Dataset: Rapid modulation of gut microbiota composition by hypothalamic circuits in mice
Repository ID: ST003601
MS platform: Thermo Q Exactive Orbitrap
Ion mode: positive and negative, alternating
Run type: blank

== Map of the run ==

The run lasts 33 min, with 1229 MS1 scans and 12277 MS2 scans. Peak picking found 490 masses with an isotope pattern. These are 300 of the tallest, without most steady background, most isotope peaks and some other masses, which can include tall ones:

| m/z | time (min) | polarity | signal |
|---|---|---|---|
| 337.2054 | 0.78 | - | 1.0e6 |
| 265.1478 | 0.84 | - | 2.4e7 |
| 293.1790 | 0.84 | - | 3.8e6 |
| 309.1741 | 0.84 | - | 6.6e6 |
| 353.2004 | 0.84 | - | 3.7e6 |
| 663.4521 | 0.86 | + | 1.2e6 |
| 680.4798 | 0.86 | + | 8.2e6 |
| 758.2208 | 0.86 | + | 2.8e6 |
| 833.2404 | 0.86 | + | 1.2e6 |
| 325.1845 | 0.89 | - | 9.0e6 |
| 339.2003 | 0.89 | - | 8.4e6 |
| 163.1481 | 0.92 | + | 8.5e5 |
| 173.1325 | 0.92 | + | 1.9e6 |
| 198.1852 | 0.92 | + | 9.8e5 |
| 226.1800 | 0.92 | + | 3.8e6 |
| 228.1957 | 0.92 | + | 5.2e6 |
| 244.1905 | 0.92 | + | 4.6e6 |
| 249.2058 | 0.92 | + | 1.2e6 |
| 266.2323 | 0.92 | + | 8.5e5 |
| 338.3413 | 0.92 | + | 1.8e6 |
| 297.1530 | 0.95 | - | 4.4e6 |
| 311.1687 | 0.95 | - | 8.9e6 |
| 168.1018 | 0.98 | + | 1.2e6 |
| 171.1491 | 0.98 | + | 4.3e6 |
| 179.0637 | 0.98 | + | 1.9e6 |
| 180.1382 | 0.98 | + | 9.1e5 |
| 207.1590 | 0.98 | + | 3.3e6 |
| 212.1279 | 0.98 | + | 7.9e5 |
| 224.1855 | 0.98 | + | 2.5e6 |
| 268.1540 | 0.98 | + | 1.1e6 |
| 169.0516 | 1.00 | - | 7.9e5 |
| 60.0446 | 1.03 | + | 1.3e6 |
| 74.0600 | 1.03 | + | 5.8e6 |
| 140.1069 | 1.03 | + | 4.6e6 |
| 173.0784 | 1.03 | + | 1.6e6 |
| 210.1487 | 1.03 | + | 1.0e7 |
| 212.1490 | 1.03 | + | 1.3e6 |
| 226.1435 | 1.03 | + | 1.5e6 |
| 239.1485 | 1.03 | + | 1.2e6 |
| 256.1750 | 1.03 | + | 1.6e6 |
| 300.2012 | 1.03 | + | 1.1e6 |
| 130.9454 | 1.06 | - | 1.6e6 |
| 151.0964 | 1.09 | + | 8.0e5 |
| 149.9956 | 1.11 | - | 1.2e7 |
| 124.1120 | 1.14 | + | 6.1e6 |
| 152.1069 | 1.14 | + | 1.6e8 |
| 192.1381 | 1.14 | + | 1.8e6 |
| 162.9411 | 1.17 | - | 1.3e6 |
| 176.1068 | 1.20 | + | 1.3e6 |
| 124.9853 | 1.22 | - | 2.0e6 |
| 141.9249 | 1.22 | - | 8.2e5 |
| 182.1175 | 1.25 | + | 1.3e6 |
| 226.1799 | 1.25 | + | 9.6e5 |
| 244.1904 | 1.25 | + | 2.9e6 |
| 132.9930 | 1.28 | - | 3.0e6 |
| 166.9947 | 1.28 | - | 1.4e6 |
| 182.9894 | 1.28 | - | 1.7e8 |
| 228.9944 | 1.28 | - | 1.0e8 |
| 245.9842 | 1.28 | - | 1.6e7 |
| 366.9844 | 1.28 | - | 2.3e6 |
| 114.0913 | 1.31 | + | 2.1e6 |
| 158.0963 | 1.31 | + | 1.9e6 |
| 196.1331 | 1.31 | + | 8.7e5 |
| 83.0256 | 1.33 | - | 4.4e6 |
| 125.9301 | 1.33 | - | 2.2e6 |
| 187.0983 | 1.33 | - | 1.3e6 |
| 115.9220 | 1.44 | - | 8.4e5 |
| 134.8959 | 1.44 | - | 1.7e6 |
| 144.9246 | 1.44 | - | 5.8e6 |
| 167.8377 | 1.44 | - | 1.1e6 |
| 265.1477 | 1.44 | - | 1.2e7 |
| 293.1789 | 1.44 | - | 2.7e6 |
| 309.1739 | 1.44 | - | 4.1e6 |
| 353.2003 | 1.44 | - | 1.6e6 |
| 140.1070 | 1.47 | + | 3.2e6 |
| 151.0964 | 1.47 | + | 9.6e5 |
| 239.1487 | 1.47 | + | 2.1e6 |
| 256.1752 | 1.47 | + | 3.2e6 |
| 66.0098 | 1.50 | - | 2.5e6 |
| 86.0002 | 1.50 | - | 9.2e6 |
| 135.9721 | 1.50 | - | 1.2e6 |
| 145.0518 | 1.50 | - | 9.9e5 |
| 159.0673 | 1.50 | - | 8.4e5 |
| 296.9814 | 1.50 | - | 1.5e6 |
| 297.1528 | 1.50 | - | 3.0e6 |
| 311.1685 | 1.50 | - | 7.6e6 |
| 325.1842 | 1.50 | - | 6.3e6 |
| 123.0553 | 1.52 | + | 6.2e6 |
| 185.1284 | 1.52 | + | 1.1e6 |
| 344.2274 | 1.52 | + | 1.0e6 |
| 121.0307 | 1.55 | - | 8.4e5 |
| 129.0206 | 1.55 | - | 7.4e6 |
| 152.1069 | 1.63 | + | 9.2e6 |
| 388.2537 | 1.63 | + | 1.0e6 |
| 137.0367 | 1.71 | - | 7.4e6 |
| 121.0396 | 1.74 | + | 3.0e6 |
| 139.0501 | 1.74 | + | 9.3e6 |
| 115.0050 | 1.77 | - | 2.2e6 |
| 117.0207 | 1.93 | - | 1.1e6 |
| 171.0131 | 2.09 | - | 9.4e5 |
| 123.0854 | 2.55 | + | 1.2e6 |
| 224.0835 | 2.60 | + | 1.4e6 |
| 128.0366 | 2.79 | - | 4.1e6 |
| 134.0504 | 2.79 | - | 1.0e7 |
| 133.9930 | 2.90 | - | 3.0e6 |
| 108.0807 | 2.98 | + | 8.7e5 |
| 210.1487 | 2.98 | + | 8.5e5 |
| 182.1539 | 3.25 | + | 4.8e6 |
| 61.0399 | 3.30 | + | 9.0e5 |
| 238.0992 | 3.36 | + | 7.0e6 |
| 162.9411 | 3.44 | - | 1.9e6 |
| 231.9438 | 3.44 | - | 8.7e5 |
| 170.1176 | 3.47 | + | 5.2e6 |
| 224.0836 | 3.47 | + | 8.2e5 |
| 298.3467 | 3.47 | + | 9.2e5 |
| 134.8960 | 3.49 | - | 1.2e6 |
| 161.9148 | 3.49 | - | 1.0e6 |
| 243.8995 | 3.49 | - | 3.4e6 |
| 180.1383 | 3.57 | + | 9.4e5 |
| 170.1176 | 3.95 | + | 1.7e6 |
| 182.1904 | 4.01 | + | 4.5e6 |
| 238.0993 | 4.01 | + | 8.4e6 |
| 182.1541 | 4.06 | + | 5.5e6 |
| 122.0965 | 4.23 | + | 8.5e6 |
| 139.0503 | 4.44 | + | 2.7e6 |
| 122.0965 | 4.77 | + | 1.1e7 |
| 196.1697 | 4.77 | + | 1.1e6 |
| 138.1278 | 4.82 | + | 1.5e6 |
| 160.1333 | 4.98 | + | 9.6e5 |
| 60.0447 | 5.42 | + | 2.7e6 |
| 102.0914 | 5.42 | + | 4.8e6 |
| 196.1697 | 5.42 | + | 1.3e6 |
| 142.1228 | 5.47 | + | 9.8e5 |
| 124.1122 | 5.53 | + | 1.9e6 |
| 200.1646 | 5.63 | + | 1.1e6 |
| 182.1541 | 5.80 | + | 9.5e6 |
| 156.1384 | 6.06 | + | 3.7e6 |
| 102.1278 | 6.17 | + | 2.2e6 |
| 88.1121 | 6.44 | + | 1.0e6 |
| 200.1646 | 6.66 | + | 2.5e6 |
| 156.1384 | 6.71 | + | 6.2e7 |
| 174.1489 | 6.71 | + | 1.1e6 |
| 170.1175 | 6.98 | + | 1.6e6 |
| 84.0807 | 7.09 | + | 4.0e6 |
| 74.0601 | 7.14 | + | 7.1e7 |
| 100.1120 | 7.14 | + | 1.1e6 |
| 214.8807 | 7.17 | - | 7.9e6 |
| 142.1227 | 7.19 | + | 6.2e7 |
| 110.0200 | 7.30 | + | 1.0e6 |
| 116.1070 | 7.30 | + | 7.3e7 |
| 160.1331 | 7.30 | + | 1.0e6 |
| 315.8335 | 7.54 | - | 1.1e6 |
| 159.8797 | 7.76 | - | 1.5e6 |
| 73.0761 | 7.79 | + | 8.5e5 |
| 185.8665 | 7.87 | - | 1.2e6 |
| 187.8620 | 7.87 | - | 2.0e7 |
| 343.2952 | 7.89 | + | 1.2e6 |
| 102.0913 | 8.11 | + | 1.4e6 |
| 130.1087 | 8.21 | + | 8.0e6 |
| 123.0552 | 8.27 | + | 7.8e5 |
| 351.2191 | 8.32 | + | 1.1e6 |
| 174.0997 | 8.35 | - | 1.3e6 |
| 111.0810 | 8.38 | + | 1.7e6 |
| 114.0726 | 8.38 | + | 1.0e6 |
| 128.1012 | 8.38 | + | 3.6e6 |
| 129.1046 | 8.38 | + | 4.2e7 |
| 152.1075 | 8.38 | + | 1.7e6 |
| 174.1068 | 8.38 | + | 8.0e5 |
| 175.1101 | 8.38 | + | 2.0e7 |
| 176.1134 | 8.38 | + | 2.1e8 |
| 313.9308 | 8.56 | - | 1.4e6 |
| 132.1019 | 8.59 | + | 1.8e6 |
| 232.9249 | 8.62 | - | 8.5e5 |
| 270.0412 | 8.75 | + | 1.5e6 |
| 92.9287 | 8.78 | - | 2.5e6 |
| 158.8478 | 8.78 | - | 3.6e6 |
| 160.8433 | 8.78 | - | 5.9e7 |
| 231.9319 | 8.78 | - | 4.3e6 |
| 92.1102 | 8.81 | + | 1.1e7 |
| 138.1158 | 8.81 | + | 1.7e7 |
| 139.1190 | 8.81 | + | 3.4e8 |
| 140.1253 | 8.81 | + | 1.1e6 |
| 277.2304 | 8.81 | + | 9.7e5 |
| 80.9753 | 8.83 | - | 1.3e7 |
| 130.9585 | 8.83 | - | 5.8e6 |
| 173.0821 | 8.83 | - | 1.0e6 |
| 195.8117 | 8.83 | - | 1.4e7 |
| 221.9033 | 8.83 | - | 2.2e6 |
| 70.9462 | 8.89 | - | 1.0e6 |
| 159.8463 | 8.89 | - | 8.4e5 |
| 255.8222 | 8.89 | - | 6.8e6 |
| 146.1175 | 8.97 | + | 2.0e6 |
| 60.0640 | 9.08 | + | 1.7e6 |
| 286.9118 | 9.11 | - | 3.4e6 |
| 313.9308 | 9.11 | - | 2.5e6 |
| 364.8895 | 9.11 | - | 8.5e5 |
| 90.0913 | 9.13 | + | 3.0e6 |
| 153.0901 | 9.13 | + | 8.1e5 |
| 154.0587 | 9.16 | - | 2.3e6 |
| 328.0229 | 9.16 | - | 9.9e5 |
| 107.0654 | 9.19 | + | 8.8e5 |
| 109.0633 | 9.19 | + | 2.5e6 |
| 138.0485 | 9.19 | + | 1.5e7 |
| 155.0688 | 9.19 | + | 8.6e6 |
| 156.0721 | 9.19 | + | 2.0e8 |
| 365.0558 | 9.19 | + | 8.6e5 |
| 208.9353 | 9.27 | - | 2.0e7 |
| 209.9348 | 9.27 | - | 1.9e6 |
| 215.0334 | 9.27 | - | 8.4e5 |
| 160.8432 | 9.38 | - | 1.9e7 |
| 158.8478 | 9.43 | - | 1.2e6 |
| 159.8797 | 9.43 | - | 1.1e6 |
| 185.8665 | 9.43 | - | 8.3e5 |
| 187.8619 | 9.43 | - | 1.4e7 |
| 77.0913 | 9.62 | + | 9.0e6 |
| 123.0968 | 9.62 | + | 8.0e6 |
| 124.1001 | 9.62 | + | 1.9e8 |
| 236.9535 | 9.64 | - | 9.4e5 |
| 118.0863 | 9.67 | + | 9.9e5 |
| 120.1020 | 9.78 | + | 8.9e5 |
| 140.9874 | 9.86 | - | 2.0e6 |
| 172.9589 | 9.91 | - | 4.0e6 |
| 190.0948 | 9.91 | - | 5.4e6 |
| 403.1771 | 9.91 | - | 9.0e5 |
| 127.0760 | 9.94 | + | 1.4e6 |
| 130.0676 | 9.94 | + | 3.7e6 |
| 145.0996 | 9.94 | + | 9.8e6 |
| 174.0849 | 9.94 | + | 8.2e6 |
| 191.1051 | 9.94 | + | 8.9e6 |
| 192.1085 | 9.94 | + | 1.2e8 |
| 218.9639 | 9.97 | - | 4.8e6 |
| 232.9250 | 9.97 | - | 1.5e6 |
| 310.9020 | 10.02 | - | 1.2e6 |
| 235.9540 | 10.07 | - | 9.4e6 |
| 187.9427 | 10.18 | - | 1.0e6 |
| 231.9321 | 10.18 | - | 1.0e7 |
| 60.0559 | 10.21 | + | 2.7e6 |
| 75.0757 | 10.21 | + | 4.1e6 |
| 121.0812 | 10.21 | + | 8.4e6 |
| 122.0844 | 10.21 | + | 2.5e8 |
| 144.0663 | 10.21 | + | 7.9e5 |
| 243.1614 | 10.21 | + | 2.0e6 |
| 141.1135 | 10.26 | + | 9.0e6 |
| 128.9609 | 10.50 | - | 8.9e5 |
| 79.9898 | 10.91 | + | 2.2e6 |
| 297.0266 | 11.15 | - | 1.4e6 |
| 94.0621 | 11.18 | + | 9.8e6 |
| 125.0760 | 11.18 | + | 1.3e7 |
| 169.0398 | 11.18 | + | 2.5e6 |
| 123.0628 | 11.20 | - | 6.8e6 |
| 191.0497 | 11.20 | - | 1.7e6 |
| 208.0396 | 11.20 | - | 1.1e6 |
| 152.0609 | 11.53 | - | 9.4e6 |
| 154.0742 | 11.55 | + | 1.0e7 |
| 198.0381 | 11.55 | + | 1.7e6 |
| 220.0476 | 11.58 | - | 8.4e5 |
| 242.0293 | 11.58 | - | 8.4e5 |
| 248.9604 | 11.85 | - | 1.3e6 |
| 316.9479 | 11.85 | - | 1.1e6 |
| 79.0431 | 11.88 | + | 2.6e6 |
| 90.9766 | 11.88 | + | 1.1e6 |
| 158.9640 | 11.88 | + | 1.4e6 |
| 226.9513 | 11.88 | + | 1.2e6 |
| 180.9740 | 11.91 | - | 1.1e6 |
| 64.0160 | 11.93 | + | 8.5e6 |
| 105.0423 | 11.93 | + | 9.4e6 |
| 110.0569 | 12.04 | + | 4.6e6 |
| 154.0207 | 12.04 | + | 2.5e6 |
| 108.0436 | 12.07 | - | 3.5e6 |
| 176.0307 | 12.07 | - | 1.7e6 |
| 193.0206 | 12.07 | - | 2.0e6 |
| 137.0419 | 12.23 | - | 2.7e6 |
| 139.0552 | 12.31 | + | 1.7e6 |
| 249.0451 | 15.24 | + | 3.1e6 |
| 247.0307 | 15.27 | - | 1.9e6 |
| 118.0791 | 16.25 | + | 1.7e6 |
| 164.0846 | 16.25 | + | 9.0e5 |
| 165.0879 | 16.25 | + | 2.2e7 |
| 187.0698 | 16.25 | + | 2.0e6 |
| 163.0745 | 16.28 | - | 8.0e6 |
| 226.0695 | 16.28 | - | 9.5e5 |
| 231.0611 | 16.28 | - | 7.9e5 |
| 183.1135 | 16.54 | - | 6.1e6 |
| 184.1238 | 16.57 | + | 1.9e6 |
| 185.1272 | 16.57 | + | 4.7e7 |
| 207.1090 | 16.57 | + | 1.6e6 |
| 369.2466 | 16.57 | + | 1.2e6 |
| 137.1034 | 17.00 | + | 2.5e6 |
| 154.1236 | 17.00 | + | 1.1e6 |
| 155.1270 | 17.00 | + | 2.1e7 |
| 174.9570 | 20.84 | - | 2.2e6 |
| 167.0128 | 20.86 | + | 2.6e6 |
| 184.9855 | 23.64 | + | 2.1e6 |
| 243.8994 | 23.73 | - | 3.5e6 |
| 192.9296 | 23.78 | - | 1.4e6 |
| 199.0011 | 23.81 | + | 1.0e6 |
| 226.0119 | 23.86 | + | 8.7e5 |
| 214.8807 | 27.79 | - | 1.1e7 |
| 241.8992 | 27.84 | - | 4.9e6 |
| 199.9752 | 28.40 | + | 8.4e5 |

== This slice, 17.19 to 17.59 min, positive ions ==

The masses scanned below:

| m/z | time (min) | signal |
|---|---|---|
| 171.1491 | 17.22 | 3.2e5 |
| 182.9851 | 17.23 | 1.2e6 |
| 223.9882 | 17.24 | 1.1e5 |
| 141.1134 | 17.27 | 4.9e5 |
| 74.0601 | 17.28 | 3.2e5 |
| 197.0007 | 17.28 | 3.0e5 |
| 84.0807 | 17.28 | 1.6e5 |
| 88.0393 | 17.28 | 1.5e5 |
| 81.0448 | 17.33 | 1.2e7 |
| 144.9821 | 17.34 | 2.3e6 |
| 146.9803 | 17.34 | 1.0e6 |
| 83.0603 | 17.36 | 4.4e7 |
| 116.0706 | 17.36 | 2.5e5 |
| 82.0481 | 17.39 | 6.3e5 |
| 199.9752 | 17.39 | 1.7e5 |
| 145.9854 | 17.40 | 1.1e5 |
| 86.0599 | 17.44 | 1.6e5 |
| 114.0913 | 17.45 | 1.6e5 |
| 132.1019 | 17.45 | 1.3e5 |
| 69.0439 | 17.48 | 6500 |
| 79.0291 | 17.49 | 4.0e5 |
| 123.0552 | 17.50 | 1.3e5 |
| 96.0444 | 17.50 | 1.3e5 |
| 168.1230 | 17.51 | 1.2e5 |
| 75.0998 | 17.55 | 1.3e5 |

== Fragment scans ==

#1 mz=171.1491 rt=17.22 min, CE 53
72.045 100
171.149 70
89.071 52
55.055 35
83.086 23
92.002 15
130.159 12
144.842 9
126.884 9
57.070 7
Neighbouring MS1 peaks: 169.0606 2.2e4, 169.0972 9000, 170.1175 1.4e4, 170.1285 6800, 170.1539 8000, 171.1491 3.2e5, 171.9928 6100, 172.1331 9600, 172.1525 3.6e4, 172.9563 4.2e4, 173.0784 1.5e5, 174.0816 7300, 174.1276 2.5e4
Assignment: [M+H]+ of C9H18N2O; best candidate, uncertain: 3-Cyclohexyl-1,1-dimethylurea, CN(C)C(=O)NC1CCCCC1. Estimated probability 0.58.
Structure candidates for C9H18N2O [M+H]+, most likely first: 3-Cyclohexyl-1,1-dimethylurea, CN(C)C(=O)NC1CCCCC1, p=58% | N,N,4,4,6-pentamethyl-5,6-dihydro-1,3-oxazin-2-amine, CC1CC(C)(C)N=C(N(C)C)O1, p=10% | other, p=32%
Peak formulas, by exact mass: m/z 171.149 C9H19N2O+ precursor | m/z 89.071 C3H9N2O+ | m/z 83.086 C6H11+ | m/z 72.045 C3H6NO+ | m/z 57.070 C4H9+ | m/z 55.055 C4H7+

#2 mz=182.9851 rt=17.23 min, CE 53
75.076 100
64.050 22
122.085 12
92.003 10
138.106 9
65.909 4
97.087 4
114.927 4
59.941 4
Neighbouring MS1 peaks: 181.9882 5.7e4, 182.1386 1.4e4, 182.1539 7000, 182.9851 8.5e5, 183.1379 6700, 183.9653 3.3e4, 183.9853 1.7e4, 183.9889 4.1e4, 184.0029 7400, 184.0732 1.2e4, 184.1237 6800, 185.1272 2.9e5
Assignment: Likely inorganic or metal-containing ion. This scan alone may not settle the call. Estimated probability 0.78.

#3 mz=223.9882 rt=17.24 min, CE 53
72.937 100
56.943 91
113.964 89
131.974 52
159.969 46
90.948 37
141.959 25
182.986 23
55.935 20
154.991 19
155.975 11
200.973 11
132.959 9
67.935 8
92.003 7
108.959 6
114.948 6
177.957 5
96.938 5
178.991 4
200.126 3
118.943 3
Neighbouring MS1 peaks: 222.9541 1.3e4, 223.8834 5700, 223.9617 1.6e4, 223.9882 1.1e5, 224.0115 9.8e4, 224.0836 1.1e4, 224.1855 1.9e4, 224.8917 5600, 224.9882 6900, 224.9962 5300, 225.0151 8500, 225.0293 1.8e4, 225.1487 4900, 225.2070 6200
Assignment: Likely inorganic or metal-containing ion. Estimated probability 0.80. The spectrum may be mixed.

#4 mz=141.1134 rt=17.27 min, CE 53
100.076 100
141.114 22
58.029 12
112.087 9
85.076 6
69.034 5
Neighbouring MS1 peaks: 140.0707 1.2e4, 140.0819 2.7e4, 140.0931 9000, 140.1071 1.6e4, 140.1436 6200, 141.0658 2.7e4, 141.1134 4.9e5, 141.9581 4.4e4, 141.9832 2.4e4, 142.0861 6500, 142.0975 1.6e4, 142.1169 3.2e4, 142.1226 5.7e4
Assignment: Composition C6H13N4+; not identified further.

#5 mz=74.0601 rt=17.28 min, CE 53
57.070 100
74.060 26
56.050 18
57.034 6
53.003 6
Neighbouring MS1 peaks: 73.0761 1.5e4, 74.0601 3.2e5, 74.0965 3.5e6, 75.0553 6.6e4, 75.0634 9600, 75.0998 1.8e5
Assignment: C3H8NO+; most likely C3H7NO as [M+H]+. No structure assigned. The spectrum may be mixed.

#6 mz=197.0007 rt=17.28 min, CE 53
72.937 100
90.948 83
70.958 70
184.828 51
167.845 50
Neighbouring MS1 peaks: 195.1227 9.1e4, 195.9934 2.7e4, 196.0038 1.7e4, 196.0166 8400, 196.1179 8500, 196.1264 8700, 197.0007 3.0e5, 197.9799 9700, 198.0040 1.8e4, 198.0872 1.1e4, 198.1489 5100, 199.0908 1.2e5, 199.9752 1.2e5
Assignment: Likely inorganic or metal-containing ion. Estimated probability 0.65.

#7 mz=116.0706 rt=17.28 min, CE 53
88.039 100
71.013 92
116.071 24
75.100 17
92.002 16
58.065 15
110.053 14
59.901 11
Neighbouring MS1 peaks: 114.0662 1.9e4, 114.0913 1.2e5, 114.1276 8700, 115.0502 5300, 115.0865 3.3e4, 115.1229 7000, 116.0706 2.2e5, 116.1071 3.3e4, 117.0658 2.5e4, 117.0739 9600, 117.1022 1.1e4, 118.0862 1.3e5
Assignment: C5H10NO2+; most likely C5H9NO2 as [M+H]+. No structure assigned. Estimated probability 0.90.
Structure candidates for C5H9NO2 [M+H]+, most likely first: 3-ethoxyprop-2-enamide, CCOC=CC(N)=O, p=12% | other, p=88%
Peak formulas, by exact mass: m/z 116.071 C5H10NO2+ precursor | m/z 88.039 C3H6NO2+ | m/z 71.013 C3H3O2+ | m/z 58.065 C3H8N+

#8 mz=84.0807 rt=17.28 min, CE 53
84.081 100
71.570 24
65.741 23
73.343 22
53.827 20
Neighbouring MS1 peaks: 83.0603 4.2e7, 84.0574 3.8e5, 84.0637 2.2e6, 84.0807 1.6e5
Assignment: Composition C5H10N+; not identified further. This scan alone may not settle the call. The spectrum may be mixed.

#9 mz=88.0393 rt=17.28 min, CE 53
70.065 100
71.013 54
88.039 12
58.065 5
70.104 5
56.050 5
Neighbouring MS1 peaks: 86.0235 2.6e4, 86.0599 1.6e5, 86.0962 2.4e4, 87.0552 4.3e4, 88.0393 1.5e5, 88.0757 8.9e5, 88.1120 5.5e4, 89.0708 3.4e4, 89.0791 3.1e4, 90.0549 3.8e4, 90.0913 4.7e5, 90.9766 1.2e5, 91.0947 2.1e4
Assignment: Composition C3H6NO2+; not identified further. The spectrum may be mixed.

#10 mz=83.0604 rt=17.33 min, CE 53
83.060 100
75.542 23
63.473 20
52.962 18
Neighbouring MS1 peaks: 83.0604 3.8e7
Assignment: Ion formula probably C4H7N2+. This scan alone may not settle the call.

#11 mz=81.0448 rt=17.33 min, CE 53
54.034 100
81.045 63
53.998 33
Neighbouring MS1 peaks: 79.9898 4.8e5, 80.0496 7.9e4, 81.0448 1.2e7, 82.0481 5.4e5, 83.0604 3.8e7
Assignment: C4H5N2+; most likely C4H4N2 as [M+H]+. No structure assigned. Estimated probability 0.88.
Structure candidates for C4H4N2 [M+H]+, most likely first: Pyrimidine, c1cncnc1, p=29% | Pyridazine, c1ccnnc1, p=7% | Pyrazine, c1cnccn1, p=7% | other, p=57%
Peak formulas, by exact mass: m/z 81.045 C4H5N2+ precursor | m/z 54.034 C3H4N+

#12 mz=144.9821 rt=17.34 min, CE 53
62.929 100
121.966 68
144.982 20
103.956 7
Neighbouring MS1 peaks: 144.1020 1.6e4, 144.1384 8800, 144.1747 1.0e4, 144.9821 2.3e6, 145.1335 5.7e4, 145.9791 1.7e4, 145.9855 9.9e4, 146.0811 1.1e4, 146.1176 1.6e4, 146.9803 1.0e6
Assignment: Likely inorganic or metal-containing ion. Estimated probability 0.80.

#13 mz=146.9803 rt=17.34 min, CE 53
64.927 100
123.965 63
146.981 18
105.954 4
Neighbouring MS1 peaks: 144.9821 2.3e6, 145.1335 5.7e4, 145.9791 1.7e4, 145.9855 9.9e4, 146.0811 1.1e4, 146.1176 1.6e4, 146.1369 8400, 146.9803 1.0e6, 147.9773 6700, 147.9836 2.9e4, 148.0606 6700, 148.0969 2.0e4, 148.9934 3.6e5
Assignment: Likely inorganic or metal-containing ion. Estimated probability 0.80.

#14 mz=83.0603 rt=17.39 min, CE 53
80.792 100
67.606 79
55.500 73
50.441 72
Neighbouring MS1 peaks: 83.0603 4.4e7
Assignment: Composition C4H7N2+; not identified further. This scan alone may not settle the call. Some main peaks are unassigned, so the spectrum may be mixed.

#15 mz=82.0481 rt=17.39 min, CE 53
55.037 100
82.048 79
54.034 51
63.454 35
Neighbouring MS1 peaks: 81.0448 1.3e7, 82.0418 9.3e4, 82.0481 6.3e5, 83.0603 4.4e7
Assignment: Composition C4H5N2+; not identified further. The selected precursor is its M+1 isotope peak.

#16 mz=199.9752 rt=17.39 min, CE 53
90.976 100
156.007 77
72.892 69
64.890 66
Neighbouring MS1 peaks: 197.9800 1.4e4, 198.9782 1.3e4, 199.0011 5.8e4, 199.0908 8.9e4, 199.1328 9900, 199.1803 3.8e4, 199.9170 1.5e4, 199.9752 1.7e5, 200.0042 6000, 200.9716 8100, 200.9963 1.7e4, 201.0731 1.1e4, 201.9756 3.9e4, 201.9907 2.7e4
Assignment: Likely inorganic or metal-containing ion. Estimated probability 0.65.

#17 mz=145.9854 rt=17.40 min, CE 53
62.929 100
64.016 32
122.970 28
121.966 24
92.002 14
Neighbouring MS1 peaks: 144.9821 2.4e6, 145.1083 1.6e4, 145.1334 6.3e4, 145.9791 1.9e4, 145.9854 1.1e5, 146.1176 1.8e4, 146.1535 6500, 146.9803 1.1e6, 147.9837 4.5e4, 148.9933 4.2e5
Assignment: Likely inorganic or metal-containing ion. Estimated probability 0.80.

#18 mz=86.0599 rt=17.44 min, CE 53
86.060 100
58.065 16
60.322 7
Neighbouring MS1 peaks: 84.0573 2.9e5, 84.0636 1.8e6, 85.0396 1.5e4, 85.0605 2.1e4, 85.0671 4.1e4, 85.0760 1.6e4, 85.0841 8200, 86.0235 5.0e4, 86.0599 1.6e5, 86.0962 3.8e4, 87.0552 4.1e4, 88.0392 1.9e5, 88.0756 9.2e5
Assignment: Composition C4H8NO+; not identified further. This scan alone may not settle the call. Estimated probability 0.97.
Peak formulas, by exact mass: m/z 86.060 C4H8NO+ precursor | m/z 58.065 C3H8N+

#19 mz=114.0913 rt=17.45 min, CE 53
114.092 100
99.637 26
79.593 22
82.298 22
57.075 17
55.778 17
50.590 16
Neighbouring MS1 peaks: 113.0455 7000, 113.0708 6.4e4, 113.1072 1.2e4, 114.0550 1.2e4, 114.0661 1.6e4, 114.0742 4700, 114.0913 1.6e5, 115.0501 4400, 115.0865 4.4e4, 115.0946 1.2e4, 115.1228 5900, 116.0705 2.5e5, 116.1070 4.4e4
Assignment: Ion formula probably C6H12NO+. This ion alone may not settle the call. Some main peaks are unassigned, so the spectrum may be mixed.

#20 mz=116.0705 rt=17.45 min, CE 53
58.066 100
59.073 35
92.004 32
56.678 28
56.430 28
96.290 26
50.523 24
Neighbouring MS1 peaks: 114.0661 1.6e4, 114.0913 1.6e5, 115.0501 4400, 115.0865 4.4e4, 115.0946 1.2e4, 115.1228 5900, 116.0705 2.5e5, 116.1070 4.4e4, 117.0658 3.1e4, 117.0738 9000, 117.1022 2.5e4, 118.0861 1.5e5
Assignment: C5H10NO2+; most likely C5H9NO2 as [M+H]+. No structure assigned. Some main peaks are unassigned, so the spectrum may be mixed.

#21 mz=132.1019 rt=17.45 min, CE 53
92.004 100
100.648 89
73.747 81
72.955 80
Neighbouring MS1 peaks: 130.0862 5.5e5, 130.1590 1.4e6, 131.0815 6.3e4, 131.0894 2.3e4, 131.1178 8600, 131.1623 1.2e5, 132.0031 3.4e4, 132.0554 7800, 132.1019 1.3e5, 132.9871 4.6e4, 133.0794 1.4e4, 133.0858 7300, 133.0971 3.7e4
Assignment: Composition C6H14NO2+; not identified further. This scan alone may not settle the call. Some main peaks are unassigned, so the spectrum may be mixed.

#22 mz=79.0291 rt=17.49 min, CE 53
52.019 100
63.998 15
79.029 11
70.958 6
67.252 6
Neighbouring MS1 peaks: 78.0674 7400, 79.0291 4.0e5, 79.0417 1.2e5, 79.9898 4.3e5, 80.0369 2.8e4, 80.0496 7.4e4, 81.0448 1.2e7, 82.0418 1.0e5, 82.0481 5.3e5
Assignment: C4H3N2+; most likely C4H2N2 as [M+H]+. No structure assigned. Estimated probability 0.76.
Peak formulas, by exact mass: m/z 79.029 C4H3N2+ precursor | m/z 52.019 C3H2N+

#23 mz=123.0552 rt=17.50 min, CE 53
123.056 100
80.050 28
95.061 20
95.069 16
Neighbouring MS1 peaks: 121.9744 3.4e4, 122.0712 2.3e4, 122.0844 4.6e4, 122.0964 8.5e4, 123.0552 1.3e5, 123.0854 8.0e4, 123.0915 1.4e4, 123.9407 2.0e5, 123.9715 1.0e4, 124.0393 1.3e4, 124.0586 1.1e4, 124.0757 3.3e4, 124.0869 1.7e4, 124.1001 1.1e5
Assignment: C6H7N2O+; most likely C6H6N2O as [M+H]+. No structure assigned. Estimated probability 0.74.
Peak formulas, by exact mass: m/z 123.056 C6H7N2O+ precursor | m/z 95.061 C5H7N2+ | m/z 80.050 C5H6N+

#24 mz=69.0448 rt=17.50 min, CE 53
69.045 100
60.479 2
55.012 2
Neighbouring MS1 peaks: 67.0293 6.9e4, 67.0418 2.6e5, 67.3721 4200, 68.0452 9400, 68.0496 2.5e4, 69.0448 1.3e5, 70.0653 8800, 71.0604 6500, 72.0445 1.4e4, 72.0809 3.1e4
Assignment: Ion formula probably C3H5N2+. This ion alone may not settle the call.

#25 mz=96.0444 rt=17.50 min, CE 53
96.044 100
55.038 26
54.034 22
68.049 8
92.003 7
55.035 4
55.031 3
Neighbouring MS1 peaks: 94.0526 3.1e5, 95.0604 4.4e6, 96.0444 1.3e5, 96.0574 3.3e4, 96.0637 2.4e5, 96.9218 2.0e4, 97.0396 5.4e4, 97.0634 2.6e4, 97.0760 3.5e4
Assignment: Ion formula probably C5H6NO+. This scan alone may not settle the call. The spectrum may be mixed.

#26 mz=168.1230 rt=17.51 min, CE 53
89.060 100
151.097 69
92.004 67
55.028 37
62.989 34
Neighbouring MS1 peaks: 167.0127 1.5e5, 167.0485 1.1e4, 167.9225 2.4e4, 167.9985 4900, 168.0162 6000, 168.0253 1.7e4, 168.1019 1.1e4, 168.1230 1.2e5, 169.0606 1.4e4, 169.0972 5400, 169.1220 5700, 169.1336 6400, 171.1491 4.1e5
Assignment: Ion formula probably C6H18NO4+. Estimated probability 0.89.
Peak formulas, by exact mass: m/z 151.097 C6H15O4+ | m/z 89.060 C4H9O2+

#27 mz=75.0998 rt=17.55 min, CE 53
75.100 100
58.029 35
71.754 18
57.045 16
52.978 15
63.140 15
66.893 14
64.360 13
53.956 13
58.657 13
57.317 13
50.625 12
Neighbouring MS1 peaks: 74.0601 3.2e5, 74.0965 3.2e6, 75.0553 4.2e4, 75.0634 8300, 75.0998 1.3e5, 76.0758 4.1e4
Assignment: Ion formula probably C4H12N+. The selected precursor is its M+1 isotope peak.

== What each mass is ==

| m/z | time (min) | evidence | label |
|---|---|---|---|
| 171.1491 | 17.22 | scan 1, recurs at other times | tentatively 3-Cyclohexyl-1,1-dimethylurea, C9H18N2O [M+H]+ (perhaps background, or a peak's tail) |
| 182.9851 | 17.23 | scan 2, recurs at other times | probably an inorganic or metal-containing ion (perhaps background, or a peak's tail) |
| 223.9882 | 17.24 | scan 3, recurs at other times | probably an inorganic or metal-containing ion (perhaps background, or a peak's tail) |
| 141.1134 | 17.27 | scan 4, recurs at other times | probably C6H13N4+ (perhaps background, or a peak's tail) |
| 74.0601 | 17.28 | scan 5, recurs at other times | probably C3H7NO [M+H]+ (the spectrum may be mixed) (perhaps background, or a peak's tail) |
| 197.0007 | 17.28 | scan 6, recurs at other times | probably an inorganic or metal-containing ion (perhaps background, or a peak's tail) |
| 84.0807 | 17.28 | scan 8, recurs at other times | probably C5H10N+ (the spectrum may be mixed) (perhaps background, or a peak's tail) |
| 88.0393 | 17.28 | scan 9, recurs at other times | probably C3H6NO2+ (the spectrum may be mixed) (perhaps background, or a peak's tail) |
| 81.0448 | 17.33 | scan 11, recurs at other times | probably C4H4N2 [M+H]+ (perhaps background, or a peak's tail) |
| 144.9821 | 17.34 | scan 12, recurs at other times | probably an inorganic or metal-containing ion (perhaps background, or a peak's tail) |
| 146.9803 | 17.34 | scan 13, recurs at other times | probably an inorganic or metal-containing ion (perhaps background, or a peak's tail) |
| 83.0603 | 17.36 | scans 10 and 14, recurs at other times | tentatively C4H7N2+ (perhaps background, or a peak's tail) |
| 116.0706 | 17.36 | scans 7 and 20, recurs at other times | probably C5H9NO2 [M+H]+ (perhaps background, or a peak's tail) |
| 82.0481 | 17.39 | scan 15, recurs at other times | perhaps an isotope peak of C4H5N2+ (perhaps background, or a peak's tail) |
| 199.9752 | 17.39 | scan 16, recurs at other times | probably an inorganic or metal-containing ion (perhaps background, or a peak's tail) |
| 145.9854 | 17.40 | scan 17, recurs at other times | probably an inorganic or metal-containing ion (perhaps background, or a peak's tail) |
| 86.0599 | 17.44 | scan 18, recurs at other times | probably C4H8NO+ (perhaps background, or a peak's tail) |
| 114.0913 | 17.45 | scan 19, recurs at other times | tentatively C6H12NO+ (the spectrum may be mixed) (perhaps background, or a peak's tail) |
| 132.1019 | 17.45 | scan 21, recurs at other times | probably C6H14NO2+ (the spectrum may be mixed) (perhaps background, or a peak's tail) |
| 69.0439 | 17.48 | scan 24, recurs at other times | tentatively C3H5N2+ (perhaps background, or a peak's tail) |
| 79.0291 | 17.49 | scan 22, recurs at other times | probably C4H2N2 [M+H]+ (perhaps background, or a peak's tail) |
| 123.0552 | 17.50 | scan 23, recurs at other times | probably C6H6N2O [M+H]+ (perhaps background, or a peak's tail) |
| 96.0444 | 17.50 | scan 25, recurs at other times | tentatively C5H6NO+ (the spectrum may be mixed) (perhaps background, or a peak's tail) |
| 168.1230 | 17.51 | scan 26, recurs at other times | tentatively C6H18NO4+ (perhaps background, or a peak's tail) |
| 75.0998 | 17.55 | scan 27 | perhaps an isotope peak of C4H12N+ |